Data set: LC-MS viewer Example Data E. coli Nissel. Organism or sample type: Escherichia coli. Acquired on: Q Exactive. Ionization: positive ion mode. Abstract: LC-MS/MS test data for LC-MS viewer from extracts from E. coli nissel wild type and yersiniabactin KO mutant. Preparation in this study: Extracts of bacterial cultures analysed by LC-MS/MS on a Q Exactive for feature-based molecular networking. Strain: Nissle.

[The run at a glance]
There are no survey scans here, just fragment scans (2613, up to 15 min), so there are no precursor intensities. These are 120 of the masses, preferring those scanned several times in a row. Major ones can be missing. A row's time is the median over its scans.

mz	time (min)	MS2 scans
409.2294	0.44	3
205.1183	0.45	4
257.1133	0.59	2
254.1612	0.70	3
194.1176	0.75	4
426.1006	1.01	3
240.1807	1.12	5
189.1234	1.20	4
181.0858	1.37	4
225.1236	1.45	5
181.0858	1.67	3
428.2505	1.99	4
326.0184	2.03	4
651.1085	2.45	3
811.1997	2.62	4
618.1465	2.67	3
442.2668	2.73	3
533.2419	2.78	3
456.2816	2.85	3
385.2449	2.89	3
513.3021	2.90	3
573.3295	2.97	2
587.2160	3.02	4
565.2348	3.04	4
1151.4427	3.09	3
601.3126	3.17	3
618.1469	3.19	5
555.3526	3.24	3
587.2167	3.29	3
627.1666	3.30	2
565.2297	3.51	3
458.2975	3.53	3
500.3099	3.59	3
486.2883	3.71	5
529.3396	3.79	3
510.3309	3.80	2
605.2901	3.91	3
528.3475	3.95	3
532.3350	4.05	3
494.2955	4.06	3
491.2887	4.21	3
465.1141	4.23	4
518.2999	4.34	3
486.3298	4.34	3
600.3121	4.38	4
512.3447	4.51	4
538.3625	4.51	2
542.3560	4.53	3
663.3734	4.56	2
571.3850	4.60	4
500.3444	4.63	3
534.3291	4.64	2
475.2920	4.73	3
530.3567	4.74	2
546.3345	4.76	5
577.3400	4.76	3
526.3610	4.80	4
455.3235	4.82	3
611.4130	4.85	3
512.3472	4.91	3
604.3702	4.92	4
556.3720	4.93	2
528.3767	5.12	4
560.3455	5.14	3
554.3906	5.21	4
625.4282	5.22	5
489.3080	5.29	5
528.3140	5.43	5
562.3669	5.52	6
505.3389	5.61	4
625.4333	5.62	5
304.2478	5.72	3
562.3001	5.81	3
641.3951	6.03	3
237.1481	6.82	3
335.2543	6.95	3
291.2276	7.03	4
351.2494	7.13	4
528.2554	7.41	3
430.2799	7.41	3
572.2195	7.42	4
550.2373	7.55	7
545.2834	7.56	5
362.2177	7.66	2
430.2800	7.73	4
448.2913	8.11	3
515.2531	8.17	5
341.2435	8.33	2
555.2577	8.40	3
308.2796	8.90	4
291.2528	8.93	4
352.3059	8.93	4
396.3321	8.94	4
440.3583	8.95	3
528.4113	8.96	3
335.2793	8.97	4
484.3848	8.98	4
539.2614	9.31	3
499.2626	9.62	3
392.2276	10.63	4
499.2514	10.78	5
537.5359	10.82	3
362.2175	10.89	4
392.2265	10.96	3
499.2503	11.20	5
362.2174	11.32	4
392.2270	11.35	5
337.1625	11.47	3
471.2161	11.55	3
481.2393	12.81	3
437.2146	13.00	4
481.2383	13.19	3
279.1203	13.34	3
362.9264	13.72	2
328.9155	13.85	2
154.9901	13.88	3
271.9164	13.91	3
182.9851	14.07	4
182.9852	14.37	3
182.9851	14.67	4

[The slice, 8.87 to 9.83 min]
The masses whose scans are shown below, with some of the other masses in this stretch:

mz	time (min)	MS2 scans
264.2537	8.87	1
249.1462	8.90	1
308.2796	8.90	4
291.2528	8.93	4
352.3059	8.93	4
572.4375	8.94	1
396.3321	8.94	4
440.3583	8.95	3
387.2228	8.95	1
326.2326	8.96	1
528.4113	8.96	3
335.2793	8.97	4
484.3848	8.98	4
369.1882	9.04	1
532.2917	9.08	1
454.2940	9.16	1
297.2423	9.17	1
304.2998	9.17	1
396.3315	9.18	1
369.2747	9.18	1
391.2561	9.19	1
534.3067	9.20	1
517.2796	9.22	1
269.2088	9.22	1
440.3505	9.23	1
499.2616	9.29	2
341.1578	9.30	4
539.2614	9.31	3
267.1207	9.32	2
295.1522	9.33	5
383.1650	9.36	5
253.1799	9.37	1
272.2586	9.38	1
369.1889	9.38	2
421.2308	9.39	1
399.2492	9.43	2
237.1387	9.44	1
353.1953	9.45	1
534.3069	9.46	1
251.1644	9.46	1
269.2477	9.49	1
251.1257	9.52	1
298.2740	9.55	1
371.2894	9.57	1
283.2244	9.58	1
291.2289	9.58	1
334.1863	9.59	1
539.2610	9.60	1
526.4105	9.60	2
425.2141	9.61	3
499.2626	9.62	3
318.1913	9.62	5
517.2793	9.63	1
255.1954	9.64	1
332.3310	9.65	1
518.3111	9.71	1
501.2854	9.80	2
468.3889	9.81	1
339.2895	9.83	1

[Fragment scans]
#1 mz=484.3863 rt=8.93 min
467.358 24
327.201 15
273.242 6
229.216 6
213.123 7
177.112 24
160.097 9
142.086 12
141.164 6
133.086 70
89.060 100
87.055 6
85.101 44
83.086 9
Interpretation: Likely formula C24H50O8 ([M+NH4]+, ion C24H54NO8+).
Possible structures for C24H50O8 [M+NH4]+ (probability):
  CCCCCCCCCCOCCOCCOCCOCCOCCOCCOCCO, p=0.50
  other, p=0.50
Fragment ions:
  83.086: C6H11+
  85.101: C6H13+
  89.060: C4H9O2+
  133.086: C6H13O3+
  141.164: C10H21+
  160.097: C7H14NO3+
  177.112: C8H17O4+
  229.216: C14H29O2+
  327.201: C14H31O8+
  467.358: C24H51O8+

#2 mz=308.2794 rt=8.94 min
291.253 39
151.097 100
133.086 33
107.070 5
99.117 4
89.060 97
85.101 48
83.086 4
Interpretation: Tentatively 2-[2-(2-decoxyethoxy)ethoxy]ethanol, CCCCCCCCCCOCCOCCOCCO or a related isomer (C16H34O4, [M+NH4]+).
Fragment ions:
  83.086: C6H11+
  85.101: C6H13+
  99.117: C7H15+
  107.070: C4H11O3+
  151.097: C6H15O4+
  291.253: C16H35O4+

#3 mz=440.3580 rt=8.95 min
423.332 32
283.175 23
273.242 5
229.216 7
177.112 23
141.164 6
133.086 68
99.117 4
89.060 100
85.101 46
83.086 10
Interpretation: Likely formula C22H46O7 ([M+NH4]+, ion C22H50NO7+).
Possible structures for C22H46O7 [M+NH4]+ (probability):
  CCCCCCCCCCOCCOCCOCCOCCOCCOCCO, p=0.45
  CC(C)CCCCCCCOCCOCCOCCOCCOCCOCCO, p=0.06
  other, p=0.49
Fragment ions:
  83.086: C6H11+
  85.101: C6H13+
  89.060: C4H9O2+
  99.117: C7H15+
  133.086: C6H13O3+
  141.164: C10H21+
  177.112: C8H17O4+
  229.216: C14H29O2+
  283.175: C12H27O7+
  423.332: C22H47O7+

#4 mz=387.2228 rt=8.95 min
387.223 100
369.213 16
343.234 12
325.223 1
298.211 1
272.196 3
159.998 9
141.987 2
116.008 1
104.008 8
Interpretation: Losses from the precursor: H2O to 369.213, CO2 to 343.234.

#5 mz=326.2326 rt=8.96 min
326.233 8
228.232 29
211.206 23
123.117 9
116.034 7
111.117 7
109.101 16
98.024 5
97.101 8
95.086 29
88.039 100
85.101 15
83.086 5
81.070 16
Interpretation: The ion is C18H32NO4+.
Fragment ions:
  81.070: C6H9+
  83.086: C6H11+
  85.101: C6H13+
  88.039: C3H6NO2+
  95.086: C7H11+
  97.101: C7H13+
  98.024: C4H4NO2+
  109.101: C8H13+
  111.117: C8H15+
  116.034: C4H6NO3+
  123.117: C9H15+
  211.206: C14H27O+
  228.232: C14H30NO+
  326.233: precursor

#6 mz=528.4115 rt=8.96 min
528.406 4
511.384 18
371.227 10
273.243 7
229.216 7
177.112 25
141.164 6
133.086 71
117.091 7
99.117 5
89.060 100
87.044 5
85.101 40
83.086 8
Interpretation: Likely formula C26H54O9 ([M+NH4]+, ion C26H58NO9+).
Possible structures for C26H54O9 [M+NH4]+ (probability):
  CCCCCCCCCCOCCOCCOCCOCCOCCOCCOCCOCCO, p=0.46
  CC(C)CCCCCCCOCCOCCOCCOCCOCCOCCOCCOCCO, p=0.05
  other, p=0.49
Fragment ions:
  83.086: C6H11+
  85.101: C6H13+
  87.044: C4H7O2+
  89.060: C4H9O2+
  99.117: C7H15+
  117.091: C6H13O2+
  133.086: C6H13O3+
  141.164: C10H21+
  177.112: C8H17O4+
  229.216: C14H29O2+
  273.243: C16H33O3+
  371.227: C16H35O9+
  511.384: C26H55O9+
  528.406: precursor

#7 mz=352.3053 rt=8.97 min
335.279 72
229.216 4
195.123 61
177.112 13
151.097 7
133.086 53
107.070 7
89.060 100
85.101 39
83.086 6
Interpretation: Likely formula C18H38O5 ([M+NH4]+, ion C18H42NO5+).
Possible structures for C18H38O5 [M+NH4]+ (probability):
  2-[2-[2-(2-decoxyethoxy)ethoxy]ethoxy]ethanol, CCCCCCCCCCOCCOCCOCCOCCO, p=0.37
  2-[2-[2-[2-(8-methylnonoxy)ethoxy]ethoxy]ethoxy]ethanol, CC(C)CCCCCCCOCCOCCOCCOCCO, p=0.05
  other, p=0.58
Fragment ions:
  83.086: C6H11+
  85.101: C6H13+
  107.070: C4H11O3+
  151.097: C6H15O4+
  195.123: C8H19O5+
  335.279: C18H39O5+

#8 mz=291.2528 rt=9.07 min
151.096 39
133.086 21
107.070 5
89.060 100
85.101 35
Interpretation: Elutes with scan 2, and the two masses fit one molecule, C16H34O4, as [M+NH4]+ there and [M+H]+ here. The ion is then C16H35O4+.
Fragment ions:
  85.101: C6H13+
  107.070: C4H11O3+
  151.096: C6H15O4+

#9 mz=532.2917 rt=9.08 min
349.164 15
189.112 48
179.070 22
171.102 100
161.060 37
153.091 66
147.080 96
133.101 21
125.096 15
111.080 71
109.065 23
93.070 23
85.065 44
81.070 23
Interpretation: Likely formula C29H38O8 ([M+NH4]+, ion C29H42NO8+).
Fragment ions:
  81.070: C6H9+
  85.065: C5H9O+
  93.070: C7H9+
  109.065: C7H9O+
  111.080: C7H11O+
  125.096: C8H13O+
  133.101: C10H13+
  147.080: C10H11O+
  153.091: C9H13O2+
  161.060: C10H9O2+
  171.102: C9H15O3+
  179.070: C10H11O3+
  189.112: C9H17O4+
  349.164: C19H25O6+

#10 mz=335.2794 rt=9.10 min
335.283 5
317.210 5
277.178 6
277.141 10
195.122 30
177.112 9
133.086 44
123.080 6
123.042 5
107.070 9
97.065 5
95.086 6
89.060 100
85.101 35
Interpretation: Appears at about the same time as scan 7, and the two masses fit one molecule, C18H38O5, as [M+NH4]+ there and [M+H]+ here. So this ion is probably C18H39O5+.
Fragment ions:
  85.101: C6H13+
  95.086: C7H11+
  97.065: C6H9O+
  107.070: C4H11O3+
  123.080: C8H11O+
  195.122: C8H19O5+
  335.283: precursor

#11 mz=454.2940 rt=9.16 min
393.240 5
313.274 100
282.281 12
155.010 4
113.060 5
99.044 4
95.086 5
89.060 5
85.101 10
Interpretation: Level 3: LPE 16:0 | C21H44NO7P | [M+H]+.
Fragment ions:
  85.101: C6H13+
  89.060: C4H9O2+
  95.086: C7H11+
  99.044: C5H7O2+
  113.060: C6H9O2+
  155.010: C3H8O5P+
  313.274: C19H37O3+
  393.240: C19H38O6P+

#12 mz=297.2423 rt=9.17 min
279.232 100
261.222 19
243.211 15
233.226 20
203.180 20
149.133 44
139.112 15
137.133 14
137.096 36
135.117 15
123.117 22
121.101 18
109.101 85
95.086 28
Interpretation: Likely formula C18H32O3 ([M+H]+, ion C18H33O3+).
Fragment ions:
  95.086: C7H11+
  109.101: C8H13+
  121.101: C9H13+
  123.117: C9H15+
  135.117: C10H15+
  137.096: C9H13O+
  137.133: C10H17+
  139.112: C9H15O+
  149.133: C11H17+
  203.180: C15H23+
  233.226: C17H29+
  243.211: C18H27+
  261.222: C18H29O+
  279.232: C18H31O2+

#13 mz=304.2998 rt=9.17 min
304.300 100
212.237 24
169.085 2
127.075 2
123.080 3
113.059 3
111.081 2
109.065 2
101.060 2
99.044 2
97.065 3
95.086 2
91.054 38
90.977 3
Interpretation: The ion is C21H38N+. Class: Benzene and substituted derivatives. A better scan would help confirm this.
Fragment ions:
  91.054: C7H7+
  95.086: C7H11+
  212.237: C14H30N+
  304.300: precursor

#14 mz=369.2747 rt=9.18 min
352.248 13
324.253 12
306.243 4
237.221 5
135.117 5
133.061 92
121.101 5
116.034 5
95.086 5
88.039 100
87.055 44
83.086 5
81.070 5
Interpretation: [M+H]+ of FA 16:1 amide of asparagine, C20H36N2O4; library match, given at the level the spectrum supports. The chain is known only by its carbons and double bonds.
Fragment ions:
  81.070: C6H9+
  83.086: C6H11+
  87.055: C3H7N2O+
  88.039: C3H6NO2+
  95.086: C7H11+
  116.034: C4H6NO3+
  121.101: C9H13+
  133.061: C4H9N2O3+
  135.117: C10H15+
  237.221: C16H29O+
  306.243: C19H32NO2+
  324.253: C19H34NO3+
  352.248: C20H34NO4+

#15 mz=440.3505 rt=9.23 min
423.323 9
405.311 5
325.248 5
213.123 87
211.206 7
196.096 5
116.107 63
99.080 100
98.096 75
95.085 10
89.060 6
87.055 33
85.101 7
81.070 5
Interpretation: Ion formula probably C24H46N3O4+.
Possible structures for C24H45N3O4 [M+H]+ (probability):
  N1-((S)-5-oxohexan-2-yl)-2-tetradecanamidosuccinamide, CCCCCCCCCCCCCC(=O)NC(CC(N)=O)C(=O)NC(C)CCC(C)=O, p=0.13
  other, p=0.87
Fragment ions:
  81.070: C6H9+
  85.101: C6H13+
  87.055: C3H7N2O+
  95.085: C7H11+
  98.096: C6H12N+
  99.080: C6H11O+
  116.107: C6H14NO+
  196.096: C10H14NO3+
  211.206: C14H27O+
  213.123: C10H17N2O3+
  325.248: C18H33N2O3+
  405.311: C24H41N2O3+

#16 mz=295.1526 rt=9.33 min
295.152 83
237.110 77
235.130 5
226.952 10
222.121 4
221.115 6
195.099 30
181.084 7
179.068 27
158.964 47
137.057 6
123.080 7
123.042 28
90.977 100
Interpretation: Ion formula probably C14H24NaO5+.
Fragment ions:
  123.042: C5H8NaO2+
  123.080: C8H11O+
  137.057: C6H10NaO2+
  179.068: C8H12NaO3+
  181.084: C8H14NaO3+
  195.099: C9H16NaO3+
  221.115: C11H18NaO3+
  235.130: C12H20NaO3+
  237.110: C11H18NaO4+
  295.152: precursor

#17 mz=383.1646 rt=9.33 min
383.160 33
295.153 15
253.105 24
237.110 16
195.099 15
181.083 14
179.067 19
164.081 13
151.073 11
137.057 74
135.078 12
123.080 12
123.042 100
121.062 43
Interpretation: Low-mass fragments fit 123.080 C8H11O+.

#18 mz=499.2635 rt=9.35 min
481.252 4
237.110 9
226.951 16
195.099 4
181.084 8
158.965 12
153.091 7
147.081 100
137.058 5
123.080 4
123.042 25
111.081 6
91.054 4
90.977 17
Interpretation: Low-mass fragments fit 153.091 C9H13O2+, 111.081 C7H11O+.

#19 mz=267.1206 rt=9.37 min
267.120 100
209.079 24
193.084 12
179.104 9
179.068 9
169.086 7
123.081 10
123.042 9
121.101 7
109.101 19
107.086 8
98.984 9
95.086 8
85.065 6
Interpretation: Likely formula C12H20O5 ([M+Na]+, ion C12H20NaO5+).
Fragment ions:
  85.065: C5H9O+
  95.086: C7H11+
  107.086: C8H11+
  109.101: C8H13+
  121.101: C9H13+
  123.042: C5H8NaO2+
  123.081: C8H11O+
  169.086: C9H13O3+
  179.068: C8H12NaO3+
  179.104: C9H16NaO2+
  193.084: C9H14NaO3+
  209.079: C9H14NaO4+
  267.120: precursor

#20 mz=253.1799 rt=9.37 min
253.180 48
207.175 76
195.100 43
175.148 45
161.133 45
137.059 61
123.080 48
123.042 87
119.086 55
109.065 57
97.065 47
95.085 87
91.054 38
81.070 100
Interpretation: The ion is C15H25O3+.
Fragment ions:
  81.070: C6H9+
  91.054: C7H7+
  95.085: C7H11+
  97.065: C6H9O+
  109.065: C7H9O+
  119.086: C9H11+
  123.080: C8H11O+
  137.059: C8H9O2+
  161.133: C12H17+
  175.148: C13H19+
  207.175: C14H23O+
  253.180: precursor

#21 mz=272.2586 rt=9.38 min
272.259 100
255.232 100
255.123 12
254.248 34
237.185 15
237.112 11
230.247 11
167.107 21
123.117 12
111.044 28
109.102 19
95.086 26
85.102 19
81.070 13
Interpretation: Likely Myristoyl Ethanolamide, CCCCCCCCCCCCCC(=O)NCCO or a close isomer (C16H33NO2, [M+H]+).
Possible structures for C16H33NO2 [M+H]+ (probability):
  Myristoyl Ethanolamide, CCCCCCCCCCCCCC(=O)NCCO, p=0.20
  N-(4-hydroxybutyl)dodecanamide, CCCCCCCCCCCC(=O)NCCCCO, p=0.04
  N-(3-hydroxypropyl)tridecanamide, CCCCCCCCCCCCC(=O)NCCCO, p=0.03
  other, p=0.73
Fragment ions:
  81.070: C6H9+
  85.102: C6H13+
  95.086: C7H11+
  109.102: C8H13+
  123.117: C9H15+
  230.247: C14H32NO+
  254.248: C16H32NO+
  255.232: C16H31O2+
  272.259: precursor

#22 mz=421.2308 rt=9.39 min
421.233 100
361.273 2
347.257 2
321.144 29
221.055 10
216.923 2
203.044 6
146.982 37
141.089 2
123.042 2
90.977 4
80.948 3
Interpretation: Likely formula C18H39O7P ([M+Na]+, ion C18H39NaO7P+). Class: Organic phosphoric acids and derivatives.
Possible structures for C18H39O7P [M+Na]+ (probability):
  Tri(butoxyethyl)phosphate, CCCCOCCOP(=O)(OCCOCCCC)OCCOCCCC, p=0.17
  other, p=0.83
Fragment ions:
  141.089: C6H14NaO2+
  146.982: C2H5NaO4P+
  203.044: C6H13NaO4P+
  221.055: C6H15NaO5P+
  321.144: C12H27NaO6P+
  421.233: precursor

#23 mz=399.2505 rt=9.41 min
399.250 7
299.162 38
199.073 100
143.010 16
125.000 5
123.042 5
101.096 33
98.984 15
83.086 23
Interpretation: Elutes with scan 22, and together they fit one molecule, C18H39O7P, as [M+Na]+ there and [M+H]+ here. [M+H]+ of Tri(butoxyethyl)phosphate (C18H39O7P); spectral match. C(C)CCOCCOP(=O)(OCCOCCCC)OCCOCCCC.
Fragment ions:
  83.086: C6H11+
  98.984: H4O4P+
  101.096: C6H13O+ (piece *CCOCCCC)
  125.000: C2H6O4P+
  143.010: C2H8O5P+
  199.073: C6H16O5P+
  299.162: C12H28O6P+ (piece *OP(=O)(OCCOCCCC)OCCOCCCC)
  399.250: precursor

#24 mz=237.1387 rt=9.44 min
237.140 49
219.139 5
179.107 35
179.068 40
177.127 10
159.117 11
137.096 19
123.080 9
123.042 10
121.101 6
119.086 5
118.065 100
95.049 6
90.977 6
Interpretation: Ion formula probably C16H17N2+.
Possible structures for C16H16N2 [M+H]+ (probability):
  1,2-di(1-phenylethylidene)hydrazine, CC(=NN=C(C)c1ccccc1)c1ccccc1, p=0.18
  1-(2,3-dihydroindol-1-yl)-2,3-dihydroindole, c1ccc2c(c1)CCN2N1CCc2ccccc21, p=0.07
  bis(3-methylbenzylidene)hydrazine, Cc1cccc(C=NN=Cc2cccc(C)c2)c1, p=0.03
  other, p=0.72
Fragment ions:
  118.065: C8H8N+
  119.086: C9H11+
  121.101: C9H13+
  159.117: C12H15+
  237.140: precursor

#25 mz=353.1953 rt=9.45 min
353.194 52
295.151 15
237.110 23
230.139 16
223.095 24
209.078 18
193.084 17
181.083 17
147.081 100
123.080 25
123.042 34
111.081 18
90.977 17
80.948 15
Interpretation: Low-mass fragments fit 123.080 C8H11O+, 111.081 C7H11O+.

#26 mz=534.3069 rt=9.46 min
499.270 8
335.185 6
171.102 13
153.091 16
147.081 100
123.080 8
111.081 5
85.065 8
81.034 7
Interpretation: Likely formula C29H40O8 ([M+NH4]+, ion C29H44NO8+).
Fragment ions:
  81.034: C5H5O+
  85.065: C5H9O+
  111.081: C7H11O+
  123.080: C8H11O+
  147.081: C10H11O+
  153.091: C9H13O2+
  171.102: C9H15O3+
  335.185: C19H27O5+
  499.270: C29H39O7+

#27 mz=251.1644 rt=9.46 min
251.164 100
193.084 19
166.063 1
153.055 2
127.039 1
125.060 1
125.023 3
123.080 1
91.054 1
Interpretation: Likely formula C15H22O3 ([M+H]+, ion C15H23O3+).

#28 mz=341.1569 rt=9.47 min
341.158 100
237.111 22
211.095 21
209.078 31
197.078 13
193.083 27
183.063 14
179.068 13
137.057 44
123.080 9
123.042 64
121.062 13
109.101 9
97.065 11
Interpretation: Likely formula C15H26O7 ([M+Na]+, ion C15H26NaO7+).
Fragment ions:
  97.065: C6H9O+
  109.101: C8H13+
  121.062: C6H10NaO+
  123.042: C5H8NaO2+
  123.080: C8H11O+
  137.057: C6H10NaO2+
  179.068: C8H12NaO3+
  183.063: C7H12NaO4+
  193.083: C9H14NaO3+
  197.078: C8H14NaO4+
  209.078: C9H14NaO4+
  341.158: precursor

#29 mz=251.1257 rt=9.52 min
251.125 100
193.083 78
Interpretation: Likely formula C12H20O4 ([M+Na]+, ion C12H20NaO4+).
Fragment ions:
  193.083: C9H14NaO3+
  251.125: precursor

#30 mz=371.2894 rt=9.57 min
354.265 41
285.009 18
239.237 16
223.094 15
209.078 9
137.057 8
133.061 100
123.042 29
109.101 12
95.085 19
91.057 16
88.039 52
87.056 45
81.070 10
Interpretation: Tentative formulas, best first: C20H39N2O4+, score 0.72. If right, neutral C20H38N2O4, [M+H]+. Under C20H39N2O4+: assigned product ions: 354.265 C20H36NO4+, 239.237 C16H31O+, 133.061 C4H9N2O3+, 109.101 C8H13+, 95.085 C7H11+, 88.039 C3H6NO2+, 87.056 C3H7N2O+, 81.070 C6H9+.

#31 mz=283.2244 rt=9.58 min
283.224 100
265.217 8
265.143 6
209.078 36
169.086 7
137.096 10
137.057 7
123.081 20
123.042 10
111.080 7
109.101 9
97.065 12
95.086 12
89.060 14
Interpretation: Low-mass fragments fit 89.060 C4H9O2+.

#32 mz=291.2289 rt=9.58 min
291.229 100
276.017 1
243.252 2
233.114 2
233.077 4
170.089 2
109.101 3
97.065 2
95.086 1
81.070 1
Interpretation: Ion formula probably C17H32NaO2+. Another ion of the same compound would help confirm this.

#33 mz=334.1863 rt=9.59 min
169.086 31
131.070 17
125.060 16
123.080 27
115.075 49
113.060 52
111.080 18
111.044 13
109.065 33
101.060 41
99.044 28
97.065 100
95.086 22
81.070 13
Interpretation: Likely formula C15H24O7 ([M+NH4]+, ion C15H28NO7+).
Fragment ions:
  81.070: C6H9+
  95.086: C7H11+
  97.065: C6H9O+
  99.044: C5H7O2+
  101.060: C5H9O2+
  109.065: C7H9O+
  111.044: C6H7O2+
  111.080: C7H11O+
  113.060: C6H9O2+
  115.075: C6H11O2+
  123.080: C8H11O+
  125.060: C7H9O2+
  131.070: C6H11O3+
  169.086: C9H13O3+

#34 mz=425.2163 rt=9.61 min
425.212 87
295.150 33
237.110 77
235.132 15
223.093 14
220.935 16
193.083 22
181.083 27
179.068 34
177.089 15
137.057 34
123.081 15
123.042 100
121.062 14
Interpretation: Likely formula C20H34O8 ([M+Na]+, ion C20H34NaO8+).
Fragment ions:
  121.062: C6H10NaO+
  123.042: C5H8NaO2+
  123.081: C8H11O+
  137.057: C6H10NaO2+
  177.089: C9H14NaO2+
  179.068: C8H12NaO3+
  181.083: C8H14NaO3+
  193.083: C9H14NaO3+
  223.093: C10H16NaO4+
  237.110: C11H18NaO4+
  425.212: precursor

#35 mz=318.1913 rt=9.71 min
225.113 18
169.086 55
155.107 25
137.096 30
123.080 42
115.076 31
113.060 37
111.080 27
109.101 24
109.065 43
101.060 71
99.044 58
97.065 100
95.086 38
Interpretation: The ion is C15H28NO6+.
Fragment ions:
  95.086: C7H11+
  97.065: C6H9O+
  99.044: C5H7O2+
  101.060: C5H9O2+
  109.065: C7H9O+
  109.101: C8H13+
  111.080: C7H11O+
  113.060: C6H9O2+
  115.076: C6H11O2+
  123.080: C8H11O+
  137.096: C9H13O+
  155.107: C9H15O2+
  169.086: C9H13O3+
  225.113: C12H17O4+

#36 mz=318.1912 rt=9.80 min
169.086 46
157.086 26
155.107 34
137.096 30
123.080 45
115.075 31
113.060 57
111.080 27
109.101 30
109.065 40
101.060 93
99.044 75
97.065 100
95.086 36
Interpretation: The ion is C15H28NO6+.
Fragment ions:
  95.086: C7H11+
  97.065: C6H9O+
  99.044: C5H7O2+
  101.060: C5H9O2+
  109.065: C7H9O+
  109.101: C8H13+
  111.080: C7H11O+
  113.060: C6H9O2+
  115.075: C6H11O2+
  123.080: C8H11O+
  137.096: C9H13O+
  155.107: C9H15O2+
  157.086: C8H13O3+
  169.086: C9H13O3+

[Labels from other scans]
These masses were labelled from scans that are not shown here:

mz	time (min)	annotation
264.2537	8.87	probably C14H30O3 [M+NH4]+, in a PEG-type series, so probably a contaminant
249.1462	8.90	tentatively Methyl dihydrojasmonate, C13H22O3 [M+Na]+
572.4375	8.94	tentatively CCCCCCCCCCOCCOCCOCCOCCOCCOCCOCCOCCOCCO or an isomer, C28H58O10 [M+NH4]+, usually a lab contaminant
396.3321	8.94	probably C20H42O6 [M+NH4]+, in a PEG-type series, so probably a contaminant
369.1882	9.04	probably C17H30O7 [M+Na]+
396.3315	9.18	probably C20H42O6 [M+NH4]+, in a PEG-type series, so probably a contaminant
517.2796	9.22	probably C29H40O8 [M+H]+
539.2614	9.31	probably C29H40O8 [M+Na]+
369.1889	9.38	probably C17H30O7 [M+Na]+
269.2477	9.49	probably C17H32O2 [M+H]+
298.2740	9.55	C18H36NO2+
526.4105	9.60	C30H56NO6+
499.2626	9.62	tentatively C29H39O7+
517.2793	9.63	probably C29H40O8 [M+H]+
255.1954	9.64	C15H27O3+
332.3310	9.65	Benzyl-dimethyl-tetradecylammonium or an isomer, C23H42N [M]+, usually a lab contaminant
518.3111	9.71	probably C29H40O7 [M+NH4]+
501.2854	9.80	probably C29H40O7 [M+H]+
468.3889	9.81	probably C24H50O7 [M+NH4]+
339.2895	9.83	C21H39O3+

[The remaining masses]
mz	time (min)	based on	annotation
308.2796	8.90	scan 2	tentatively 2-[2-(2-decoxyethoxy)ethoxy]ethanol or an isomer, C16H34O4 [M+NH4]+, usually a lab contaminant
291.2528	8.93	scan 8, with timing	probably [M+H]+ of the molecule that gives 308.2796 (tentatively 2-[2-(2-decoxyethoxy)ethoxy]ethanol or an isomer), usually a lab contaminant
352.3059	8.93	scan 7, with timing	probably [M+NH4]+ of the molecule that gives 335.2793 (C18H38O5)
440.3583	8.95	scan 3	probably C22H46O7 [M+NH4]+, in a PEG-type series, so probably a contaminant
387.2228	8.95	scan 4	unassigned
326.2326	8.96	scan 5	C18H32NO4+
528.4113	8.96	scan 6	probably C26H54O9 [M+NH4]+, in a PEG-type series, so probably a contaminant
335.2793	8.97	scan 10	probably C18H38O5 [M+H]+
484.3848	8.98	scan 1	probably C24H50O8 [M+NH4]+, in a PEG-type series, so probably a contaminant
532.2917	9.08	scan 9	probably C29H38O8 [M+NH4]+
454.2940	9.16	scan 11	LPE 16:0, C21H44NO7P [M+H]+
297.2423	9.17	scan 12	probably C18H32O3 [M+H]+
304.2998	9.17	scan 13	probably C21H38N+
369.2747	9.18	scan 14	putatively FA 16:1 amide of asparagine, C20H36N2O4 [M+H]+
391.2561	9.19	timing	probably [M+Na]+ of the molecule that gives 369.2747 (putatively FA 16:1 amide of asparagine)
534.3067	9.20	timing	probably [M+NH4]+ of the molecule that gives 517.2796 (C29H40O8)
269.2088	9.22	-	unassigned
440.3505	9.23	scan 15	tentatively C24H46N3O4+
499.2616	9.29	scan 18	unassigned
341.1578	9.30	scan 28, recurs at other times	probably C15H26O7 [M+Na]+ (perhaps background, or a peak's tail)
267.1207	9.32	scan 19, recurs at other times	probably C12H20O5 [M+Na]+ (perhaps background, or a peak's tail)
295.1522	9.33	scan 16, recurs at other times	tentatively C14H24NaO5+ (perhaps background, or a peak's tail)
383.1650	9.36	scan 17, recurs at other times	unassigned (perhaps background, or a peak's tail)
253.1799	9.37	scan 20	C15H25O3+
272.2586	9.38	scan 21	likely Myristoyl Ethanolamide or an isomer, C16H33NO2 [M+H]+
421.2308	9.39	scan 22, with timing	probably [M+Na]+ of the molecule that gives 399.2492 (putatively Tri(butoxyethyl)phosphate), usually a lab contaminant
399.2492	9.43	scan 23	putatively Tri(butoxyethyl)phosphate, C18H39O7P [M+H]+, usually a lab contaminant
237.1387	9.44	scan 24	tentatively C16H17N2+
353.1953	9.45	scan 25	unassigned
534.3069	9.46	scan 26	probably C29H40O8 [M+NH4]+
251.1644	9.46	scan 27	probably C15H22O3 [M+H]+
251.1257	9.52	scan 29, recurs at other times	probably C12H20O4 [M+Na]+ (perhaps background, or a peak's tail)
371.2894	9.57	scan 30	unassigned
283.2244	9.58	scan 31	unassigned
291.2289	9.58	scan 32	tentatively C17H32NaO2+
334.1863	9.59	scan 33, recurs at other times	probably C15H24O7 [M+NH4]+ (perhaps background, or a peak's tail)
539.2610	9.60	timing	probably [M+Na]+ of the molecule that gives 517.2793 (C29H40O8)
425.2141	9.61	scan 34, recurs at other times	probably C20H34O8 [M+Na]+ (perhaps background, or a peak's tail)
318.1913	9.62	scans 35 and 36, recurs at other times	C15H28NO6+ (perhaps background, or a peak's tail)

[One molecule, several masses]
- At 8.90 min, 2 masses probably come from one molecule, tentatively 2-[2-(2-decoxyethoxy)ethoxy]ethanol or an isomer (C16H34O4), usually a lab contaminant: 308.2796 [M+NH4]+ and 291.2528 [M+H]+.
- At 8.97 min, 2 masses probably come from one molecule, C18H38O5: 335.2793 [M+H]+ and 352.3059 [M+NH4]+.
- At 9.18 min, 2 masses probably come from one molecule, putatively FA 16:1 amide of asparagine (C20H36N2O4): 369.2747 [M+H]+ and 391.2561 [M+Na]+.
- At 9.22 min, 2 masses probably come from one molecule, C29H40O8: 517.2796 [M+H]+ and 534.3067 [M+NH4]+.
- At 9.43 min, 2 masses probably come from one molecule, putatively Tri(butoxyethyl)phosphate (C18H39O7P), usually a lab contaminant: 399.2492 [M+H]+ and 421.2308 [M+Na]+.
- At 9.63 min, 2 masses probably come from one molecule, C29H40O8: 517.2793 [M+H]+ and 539.2610 [M+Na]+.